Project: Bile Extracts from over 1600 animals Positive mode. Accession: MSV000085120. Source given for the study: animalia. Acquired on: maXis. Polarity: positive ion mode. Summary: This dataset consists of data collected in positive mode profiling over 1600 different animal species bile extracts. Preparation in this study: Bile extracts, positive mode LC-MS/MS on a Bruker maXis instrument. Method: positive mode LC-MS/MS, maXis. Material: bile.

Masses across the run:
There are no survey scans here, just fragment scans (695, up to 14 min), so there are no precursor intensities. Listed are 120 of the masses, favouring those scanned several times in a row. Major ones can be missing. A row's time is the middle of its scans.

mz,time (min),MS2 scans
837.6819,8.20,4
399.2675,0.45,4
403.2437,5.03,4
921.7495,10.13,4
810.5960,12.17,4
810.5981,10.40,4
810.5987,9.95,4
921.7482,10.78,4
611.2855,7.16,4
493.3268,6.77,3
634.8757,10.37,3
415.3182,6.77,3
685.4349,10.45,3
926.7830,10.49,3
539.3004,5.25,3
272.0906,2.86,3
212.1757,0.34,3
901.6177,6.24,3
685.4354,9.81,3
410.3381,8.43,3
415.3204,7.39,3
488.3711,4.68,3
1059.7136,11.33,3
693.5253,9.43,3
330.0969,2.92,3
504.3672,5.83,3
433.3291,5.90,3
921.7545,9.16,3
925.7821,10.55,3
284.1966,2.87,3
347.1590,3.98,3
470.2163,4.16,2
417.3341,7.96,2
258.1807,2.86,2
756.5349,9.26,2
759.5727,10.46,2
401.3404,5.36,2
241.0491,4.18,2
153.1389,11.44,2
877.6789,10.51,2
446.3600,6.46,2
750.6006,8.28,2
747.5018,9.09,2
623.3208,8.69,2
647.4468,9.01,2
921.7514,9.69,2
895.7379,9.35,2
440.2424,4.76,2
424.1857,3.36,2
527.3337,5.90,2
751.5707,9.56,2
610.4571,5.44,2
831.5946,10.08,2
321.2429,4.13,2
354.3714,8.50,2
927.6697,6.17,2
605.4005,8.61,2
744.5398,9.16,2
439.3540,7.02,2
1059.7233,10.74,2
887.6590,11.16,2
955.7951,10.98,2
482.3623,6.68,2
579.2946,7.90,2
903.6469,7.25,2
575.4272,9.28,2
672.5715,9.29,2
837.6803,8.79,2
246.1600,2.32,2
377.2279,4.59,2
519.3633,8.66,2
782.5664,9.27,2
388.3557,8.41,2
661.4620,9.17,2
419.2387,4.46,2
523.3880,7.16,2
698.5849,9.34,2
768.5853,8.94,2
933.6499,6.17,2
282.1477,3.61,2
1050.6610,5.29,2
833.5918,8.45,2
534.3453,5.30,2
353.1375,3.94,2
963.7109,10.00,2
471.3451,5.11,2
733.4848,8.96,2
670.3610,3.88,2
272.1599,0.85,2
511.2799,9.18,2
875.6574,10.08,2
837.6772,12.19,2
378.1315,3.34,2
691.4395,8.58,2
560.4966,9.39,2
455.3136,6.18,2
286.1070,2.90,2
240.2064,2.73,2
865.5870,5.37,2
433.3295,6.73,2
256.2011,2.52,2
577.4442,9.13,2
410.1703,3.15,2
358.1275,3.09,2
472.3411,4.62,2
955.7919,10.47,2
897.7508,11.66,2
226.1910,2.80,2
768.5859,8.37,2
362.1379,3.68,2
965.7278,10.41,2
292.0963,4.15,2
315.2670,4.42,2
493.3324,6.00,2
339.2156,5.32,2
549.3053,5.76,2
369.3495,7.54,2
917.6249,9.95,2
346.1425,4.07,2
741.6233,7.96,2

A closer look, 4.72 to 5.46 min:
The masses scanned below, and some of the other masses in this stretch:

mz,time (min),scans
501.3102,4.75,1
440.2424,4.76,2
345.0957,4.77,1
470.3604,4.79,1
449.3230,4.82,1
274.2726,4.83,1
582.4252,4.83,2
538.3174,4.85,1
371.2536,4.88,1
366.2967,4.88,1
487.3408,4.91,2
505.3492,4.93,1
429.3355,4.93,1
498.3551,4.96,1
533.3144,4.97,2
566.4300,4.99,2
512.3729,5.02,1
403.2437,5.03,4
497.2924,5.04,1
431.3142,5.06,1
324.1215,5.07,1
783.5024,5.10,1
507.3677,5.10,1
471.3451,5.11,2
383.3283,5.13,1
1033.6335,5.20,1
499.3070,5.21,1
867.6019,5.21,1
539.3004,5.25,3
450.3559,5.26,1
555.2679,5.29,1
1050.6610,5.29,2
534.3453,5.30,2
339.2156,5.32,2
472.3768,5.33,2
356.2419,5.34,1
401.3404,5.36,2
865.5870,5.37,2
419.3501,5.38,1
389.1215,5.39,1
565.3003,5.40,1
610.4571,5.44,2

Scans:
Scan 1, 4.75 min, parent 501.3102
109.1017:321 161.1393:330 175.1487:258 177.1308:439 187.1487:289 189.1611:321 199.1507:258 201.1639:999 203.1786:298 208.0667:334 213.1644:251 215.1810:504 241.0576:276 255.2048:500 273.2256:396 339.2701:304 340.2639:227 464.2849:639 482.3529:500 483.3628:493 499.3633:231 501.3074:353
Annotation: Small ions: 161.1393 C6H17N4O+, 109.1017 C8H13+.

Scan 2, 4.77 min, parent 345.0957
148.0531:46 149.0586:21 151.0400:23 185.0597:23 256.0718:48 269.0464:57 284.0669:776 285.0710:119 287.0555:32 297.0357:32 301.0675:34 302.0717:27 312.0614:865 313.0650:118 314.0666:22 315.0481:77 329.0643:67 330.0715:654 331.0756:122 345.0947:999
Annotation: Ion C18H17O7+, likely [M+H]+ of C18H16O7; structure open. Estimated probability 1.00.
Annotated peaks: m/z 315.0481 C16H11O7+ (loss of C2H6) | m/z 329.0643 C17H13O7+ (loss of CH4) | m/z 345.0947 C18H17O7+ (precursor)
Candidates for C18H16O7 [M+H]+, with the chance of each: Cirsilineol, COc1cc(-c2cc(=O)c3c(O)c(OC)c(OC)cc3o2)ccc1O 0.50 | Eupatorin, COc1ccc(-c2cc(=O)c3c(O)c(OC)c(OC)cc3o2)cc1O 0.31 | other 0.19

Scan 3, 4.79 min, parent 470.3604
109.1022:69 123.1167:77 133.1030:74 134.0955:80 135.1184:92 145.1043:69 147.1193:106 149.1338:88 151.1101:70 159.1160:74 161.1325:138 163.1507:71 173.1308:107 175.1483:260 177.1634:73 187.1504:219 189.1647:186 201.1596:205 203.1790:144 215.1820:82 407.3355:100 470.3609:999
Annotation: Composition C30H48NO3+; not identified further. Estimated probability 0.95.
Annotated peaks: m/z 109.1022 C8H13+ | m/z 123.1167 C9H15+ | m/z 134.0955 C9H12N+ | m/z 151.1101 C10H15O+ | m/z 159.1160 C12H15+ | m/z 161.1325 C12H17+ | m/z 173.1308 C13H17+ | m/z 175.1483 C13H19+ | m/z 177.1634 C13H21+ | m/z 189.1647 C14H21+ | m/z 203.1790 C15H23+ | m/z 470.3609 C30H48NO3+ (precursor)

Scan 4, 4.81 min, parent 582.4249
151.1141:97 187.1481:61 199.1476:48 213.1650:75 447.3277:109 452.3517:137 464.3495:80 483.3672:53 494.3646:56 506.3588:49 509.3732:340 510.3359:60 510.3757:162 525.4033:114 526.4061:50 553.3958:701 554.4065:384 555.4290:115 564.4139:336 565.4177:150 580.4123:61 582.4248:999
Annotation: Neutral losses: H2O to 564.4139. Formula candidates: C35H56N3O4+, score 0.26.

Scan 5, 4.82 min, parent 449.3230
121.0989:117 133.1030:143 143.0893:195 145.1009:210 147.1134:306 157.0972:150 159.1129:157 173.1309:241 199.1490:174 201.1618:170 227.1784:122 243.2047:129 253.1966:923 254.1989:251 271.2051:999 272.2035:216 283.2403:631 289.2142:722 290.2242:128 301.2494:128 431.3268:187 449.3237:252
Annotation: Ion formula probably C27H45O5+. Estimated probability 0.87.
Annotated peaks: m/z 145.1009 C11H13+ | m/z 173.1309 C13H17+ | m/z 199.1490 C15H19+ | m/z 201.1618 C15H21+ | m/z 227.1784 C17H23+ | m/z 271.2051 C19H27O+ (loss of C8H18O4) | m/z 283.2403 C21H31+ (loss of C6H14O5) | m/z 289.2142 C19H29O2+ (loss of C8H16O3) | m/z 301.2494 C21H33O+ (loss of C6H12O4) | m/z 449.3237 C27H45O5+ (precursor)
Candidates for C27H44O5 [M+H]+, with the chance of each: Paniculogenin, CC1COC2(OC3CC4C5CC(O)C6CC(O)CCC6(C)C5CCC4(C)C3C2C)C(O)C1 0.15 | CC1C2C(CC3C4CCC5CC(O)CC(O)C5(C)C4CCC32C)OC12CCC(C)(O)CO2 0.06 | CC1C2C(CC3C4CC=C5CC(O)CCC5(C)C4CCC32C)OC1(O)CCC(CO)CO 0.05 | other 0.74

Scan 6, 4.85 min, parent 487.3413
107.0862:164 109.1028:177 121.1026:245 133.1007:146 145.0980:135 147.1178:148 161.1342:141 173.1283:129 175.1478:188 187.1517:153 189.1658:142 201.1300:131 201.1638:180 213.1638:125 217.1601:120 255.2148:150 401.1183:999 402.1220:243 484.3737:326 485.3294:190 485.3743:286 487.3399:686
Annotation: Ion formula probably C30H47O5+. A better scan would help confirm this. Much of the strong signal is not assigned to this ion.

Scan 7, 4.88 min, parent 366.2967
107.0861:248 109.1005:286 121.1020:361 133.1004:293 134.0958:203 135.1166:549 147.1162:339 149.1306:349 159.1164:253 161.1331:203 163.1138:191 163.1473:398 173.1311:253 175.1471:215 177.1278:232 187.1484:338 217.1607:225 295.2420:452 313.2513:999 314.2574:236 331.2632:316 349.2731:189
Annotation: Ion formula probably C22H40NO3+. Estimated probability 0.88.
Annotated peaks: m/z 107.0861 C8H11+ | m/z 109.1005 C8H13+ | m/z 121.1020 C9H13+ | m/z 133.1004 C10H13+ | m/z 135.1166 C10H15+ | m/z 147.1162 C11H15+ | m/z 149.1306 C11H17+ | m/z 159.1164 C12H15+ | m/z 161.1331 C12H17+ | m/z 163.1473 C12H19+ | m/z 173.1311 C13H17+ | m/z 175.1471 C13H19+ (loss of C9H21NO3) | m/z 177.1278 C12H17O+ (loss of C10H23NO2) | m/z 187.1484 C14H19+ | m/z 295.2420 C22H31+ | m/z 313.2513 C22H33O+ (loss of 2 H2O + NH3) | m/z 331.2632 C22H35O2+ (loss of H2O + NH3) | m/z 349.2731 C22H37O3+ (loss of NH3)

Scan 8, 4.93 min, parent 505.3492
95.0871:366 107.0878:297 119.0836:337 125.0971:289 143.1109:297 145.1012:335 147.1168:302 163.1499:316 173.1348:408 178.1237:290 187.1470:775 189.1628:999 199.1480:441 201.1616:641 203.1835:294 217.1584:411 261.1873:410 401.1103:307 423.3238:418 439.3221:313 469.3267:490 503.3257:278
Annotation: Composition C30H49O6+; not identified further.

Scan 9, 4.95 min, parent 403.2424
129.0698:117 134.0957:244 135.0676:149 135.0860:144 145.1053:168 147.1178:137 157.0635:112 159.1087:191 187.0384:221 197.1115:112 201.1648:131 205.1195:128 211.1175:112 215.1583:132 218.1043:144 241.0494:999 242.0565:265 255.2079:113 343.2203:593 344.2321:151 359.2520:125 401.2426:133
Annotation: Neutral losses: CO2 to 359.2520, C2H4O2 to 343.2203. Small ions: 129.0698 C10H9+.

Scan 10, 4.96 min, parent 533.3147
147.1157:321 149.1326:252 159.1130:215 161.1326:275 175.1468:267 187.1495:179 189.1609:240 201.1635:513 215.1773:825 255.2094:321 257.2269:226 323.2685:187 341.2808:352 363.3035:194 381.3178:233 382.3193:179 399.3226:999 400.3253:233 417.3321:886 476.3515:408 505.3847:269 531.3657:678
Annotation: Ion formula probably C27H49O8S+.

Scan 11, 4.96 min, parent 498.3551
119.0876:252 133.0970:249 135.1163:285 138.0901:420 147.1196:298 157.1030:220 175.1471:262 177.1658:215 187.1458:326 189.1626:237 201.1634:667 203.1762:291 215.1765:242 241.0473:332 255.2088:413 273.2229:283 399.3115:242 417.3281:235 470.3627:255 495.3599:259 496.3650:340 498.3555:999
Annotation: Ion formula probably C31H48NO4+. Estimated probability 0.52.
Annotated peaks: m/z 135.1163 C10H15+ | m/z 138.0901 C8H12NO+ | m/z 175.1471 C13H19+ | m/z 189.1626 C14H21+ | m/z 201.1634 C15H21+ | m/z 241.0473 C14H9O4+ | m/z 255.2088 C19H27+ | m/z 273.2229 C19H29O+ | m/z 470.3627 C30H48NO3+ (loss of CO) | m/z 498.3555 C31H48NO4+ (precursor)

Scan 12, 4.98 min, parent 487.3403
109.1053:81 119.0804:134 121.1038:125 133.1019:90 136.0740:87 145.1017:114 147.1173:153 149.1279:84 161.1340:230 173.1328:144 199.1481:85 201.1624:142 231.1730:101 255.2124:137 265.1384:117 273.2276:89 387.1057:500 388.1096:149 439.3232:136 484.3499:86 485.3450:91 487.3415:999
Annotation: Ion formula probably C30H47O5+.

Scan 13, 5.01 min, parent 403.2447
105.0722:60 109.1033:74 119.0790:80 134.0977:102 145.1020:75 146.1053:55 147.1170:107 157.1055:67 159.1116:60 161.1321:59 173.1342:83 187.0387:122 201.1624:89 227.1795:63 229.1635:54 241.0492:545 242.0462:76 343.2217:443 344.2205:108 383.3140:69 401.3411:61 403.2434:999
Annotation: Composition C24H35O5+; not identified further. A better scan would help confirm this.

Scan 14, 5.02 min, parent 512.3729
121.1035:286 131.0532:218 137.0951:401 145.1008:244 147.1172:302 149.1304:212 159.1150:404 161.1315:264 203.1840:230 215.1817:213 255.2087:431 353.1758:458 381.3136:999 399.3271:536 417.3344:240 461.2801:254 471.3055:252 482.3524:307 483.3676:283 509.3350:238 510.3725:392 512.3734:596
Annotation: Small ions: 147.1172 C11H15+, 145.1008 C11H13+.

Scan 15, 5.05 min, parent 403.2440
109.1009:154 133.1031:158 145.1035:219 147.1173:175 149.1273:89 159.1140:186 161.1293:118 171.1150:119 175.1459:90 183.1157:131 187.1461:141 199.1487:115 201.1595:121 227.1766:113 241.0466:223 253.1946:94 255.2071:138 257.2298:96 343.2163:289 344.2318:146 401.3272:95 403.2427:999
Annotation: Ion formula probably C24H35O5+. A better scan would help confirm this.

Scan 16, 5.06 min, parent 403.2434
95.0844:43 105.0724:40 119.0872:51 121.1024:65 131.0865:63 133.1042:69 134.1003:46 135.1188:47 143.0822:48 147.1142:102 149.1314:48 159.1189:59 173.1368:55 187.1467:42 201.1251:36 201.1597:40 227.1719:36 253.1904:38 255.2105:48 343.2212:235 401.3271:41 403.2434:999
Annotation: Ion formula probably C24H35O5+. A better scan would help confirm this.

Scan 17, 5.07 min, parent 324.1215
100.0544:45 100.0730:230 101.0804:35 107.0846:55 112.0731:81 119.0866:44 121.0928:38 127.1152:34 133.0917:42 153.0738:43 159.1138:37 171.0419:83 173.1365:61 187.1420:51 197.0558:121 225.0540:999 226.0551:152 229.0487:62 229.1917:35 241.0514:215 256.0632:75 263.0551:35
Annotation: Ion formula probably C19H18NO4+. Estimated probability 0.63.
Annotated peaks: m/z 107.0846 C8H11+ | m/z 119.0866 C9H11+ | m/z 225.0540 C14H9O3+ (loss of C5H9NO) | m/z 229.0487 C13H9O4+ (loss of C6H9N)

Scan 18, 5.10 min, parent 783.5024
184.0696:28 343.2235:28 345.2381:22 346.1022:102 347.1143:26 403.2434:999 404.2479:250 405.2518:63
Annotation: Ion formula probably C44H72NaO10+. Estimated probability 0.85.

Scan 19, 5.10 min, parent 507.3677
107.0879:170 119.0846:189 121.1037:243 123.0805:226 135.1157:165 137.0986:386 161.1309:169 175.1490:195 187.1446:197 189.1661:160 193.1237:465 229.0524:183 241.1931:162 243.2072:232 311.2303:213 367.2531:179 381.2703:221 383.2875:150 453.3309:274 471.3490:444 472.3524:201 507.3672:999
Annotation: Neutral losses: 2 H2O to 471.3490.

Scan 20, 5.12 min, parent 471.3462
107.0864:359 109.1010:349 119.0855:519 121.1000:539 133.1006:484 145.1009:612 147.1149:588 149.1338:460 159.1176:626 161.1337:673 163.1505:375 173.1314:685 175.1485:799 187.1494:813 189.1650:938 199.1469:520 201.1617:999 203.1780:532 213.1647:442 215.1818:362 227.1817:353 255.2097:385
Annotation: Composition C30H47O4+; not identified further. Estimated probability 1.00.
Annotated peaks: m/z 107.0864 C8H11+ | m/z 109.1010 C8H13+ | m/z 119.0855 C9H11+ | m/z 121.1000 C9H13+ | m/z 133.1006 C10H13+ | m/z 145.1009 C11H13+ | m/z 159.1176 C12H15+ | m/z 173.1314 C13H17+ | m/z 175.1485 C13H19+ | m/z 187.1494 C14H19+ | m/z 189.1650 C14H21+ | m/z 199.1469 C15H19+ | m/z 201.1617 C15H21+ | m/z 203.1780 C15H23+ | m/z 213.1647 C16H21+ | m/z 255.2097 C19H27+

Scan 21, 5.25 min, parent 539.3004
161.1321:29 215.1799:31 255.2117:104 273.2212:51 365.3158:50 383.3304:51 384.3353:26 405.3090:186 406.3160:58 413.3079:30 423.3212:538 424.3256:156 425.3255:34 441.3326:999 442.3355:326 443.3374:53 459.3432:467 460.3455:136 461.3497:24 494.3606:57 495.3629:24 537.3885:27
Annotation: Ion C27H48NaO7S+, likely [M+Na]+ of C27H48O7S; structure open. Estimated probability 0.96.
Annotated peaks: m/z 273.2212 C19H29O+ | m/z 441.3326 C27H46NaO3+ (loss of H2O4S) | m/z 459.3432 C27H48NaO4+ (loss of SO3)
Candidates for C27H48O7S [M+Na]+, with the chance of each: CC(C)C(CCC(C)C1CC(O)C2C3CC(O)C4CC(O)CCC4(C)C3CCC12C)OS(=O)(=O)O 0.07 | CC(C)C(CCC(C)C1CCC2C3C(O)CC4CC(O)CCC4(C)C3CC(O)C12C)OS(=O)(=O)O (in silico) 0.03 | other 0.90

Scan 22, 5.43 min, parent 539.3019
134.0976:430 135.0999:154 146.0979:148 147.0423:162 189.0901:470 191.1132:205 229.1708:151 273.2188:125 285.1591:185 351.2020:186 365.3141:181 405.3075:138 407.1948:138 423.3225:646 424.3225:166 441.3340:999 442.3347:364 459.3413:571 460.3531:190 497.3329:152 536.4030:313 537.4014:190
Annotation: Ion formula probably C27H48NaO7S+. A better scan would help confirm this. Estimated probability 0.86.
Annotated peaks: m/z 189.0901 C12H13O2+ | m/z 423.3225 C24H48NaO2S+ (loss of C3O5) | m/z 441.3340 C27H46NaO3+ (loss of H2O4S) | m/z 459.3413 C27H48NaO4+ (loss of SO3)

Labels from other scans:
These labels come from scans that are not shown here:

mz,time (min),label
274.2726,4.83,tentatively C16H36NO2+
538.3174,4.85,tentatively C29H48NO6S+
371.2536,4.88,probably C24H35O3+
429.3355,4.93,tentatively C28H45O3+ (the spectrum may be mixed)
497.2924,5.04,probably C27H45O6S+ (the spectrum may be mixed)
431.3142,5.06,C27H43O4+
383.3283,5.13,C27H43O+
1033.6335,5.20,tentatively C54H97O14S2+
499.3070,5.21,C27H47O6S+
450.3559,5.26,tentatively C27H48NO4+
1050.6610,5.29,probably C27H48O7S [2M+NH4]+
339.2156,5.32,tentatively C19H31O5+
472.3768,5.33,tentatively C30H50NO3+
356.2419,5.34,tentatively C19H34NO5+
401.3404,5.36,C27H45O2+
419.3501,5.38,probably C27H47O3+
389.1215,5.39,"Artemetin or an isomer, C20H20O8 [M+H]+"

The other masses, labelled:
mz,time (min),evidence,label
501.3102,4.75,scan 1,not assigned
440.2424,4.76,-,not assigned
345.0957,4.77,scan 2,probably C18H16O7 [M+H]+
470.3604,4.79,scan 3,C30H48NO3+
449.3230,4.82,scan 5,tentatively C27H45O5+
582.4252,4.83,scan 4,not assigned
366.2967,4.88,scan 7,tentatively C22H40NO3+
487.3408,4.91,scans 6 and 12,tentatively C30H47O5+ (the spectrum may be mixed)
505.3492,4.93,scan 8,probably C30H49O6+
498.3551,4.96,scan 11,tentatively C31H48NO4+
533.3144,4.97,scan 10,tentatively C27H49O8S+
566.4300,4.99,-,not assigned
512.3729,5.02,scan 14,not assigned
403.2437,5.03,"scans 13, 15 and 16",probably C24H35O5+
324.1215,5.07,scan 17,tentatively C19H18NO4+
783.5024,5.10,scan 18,tentatively C44H72NaO10+
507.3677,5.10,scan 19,not assigned
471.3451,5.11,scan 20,C30H47O4+
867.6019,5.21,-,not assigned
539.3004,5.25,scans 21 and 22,probably C27H48O7S [M+Na]+
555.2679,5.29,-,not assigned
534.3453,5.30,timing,probably [M+NH4]+ of the molecule that gives 539.3004 (C27H48O7S)
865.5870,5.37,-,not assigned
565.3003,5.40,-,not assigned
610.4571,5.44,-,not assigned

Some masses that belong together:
- At 5.25 min, 2 masses probably come from one molecule, C27H48O7S: 539.3004 [M+Na]+ and 534.3453 [M+NH4]+.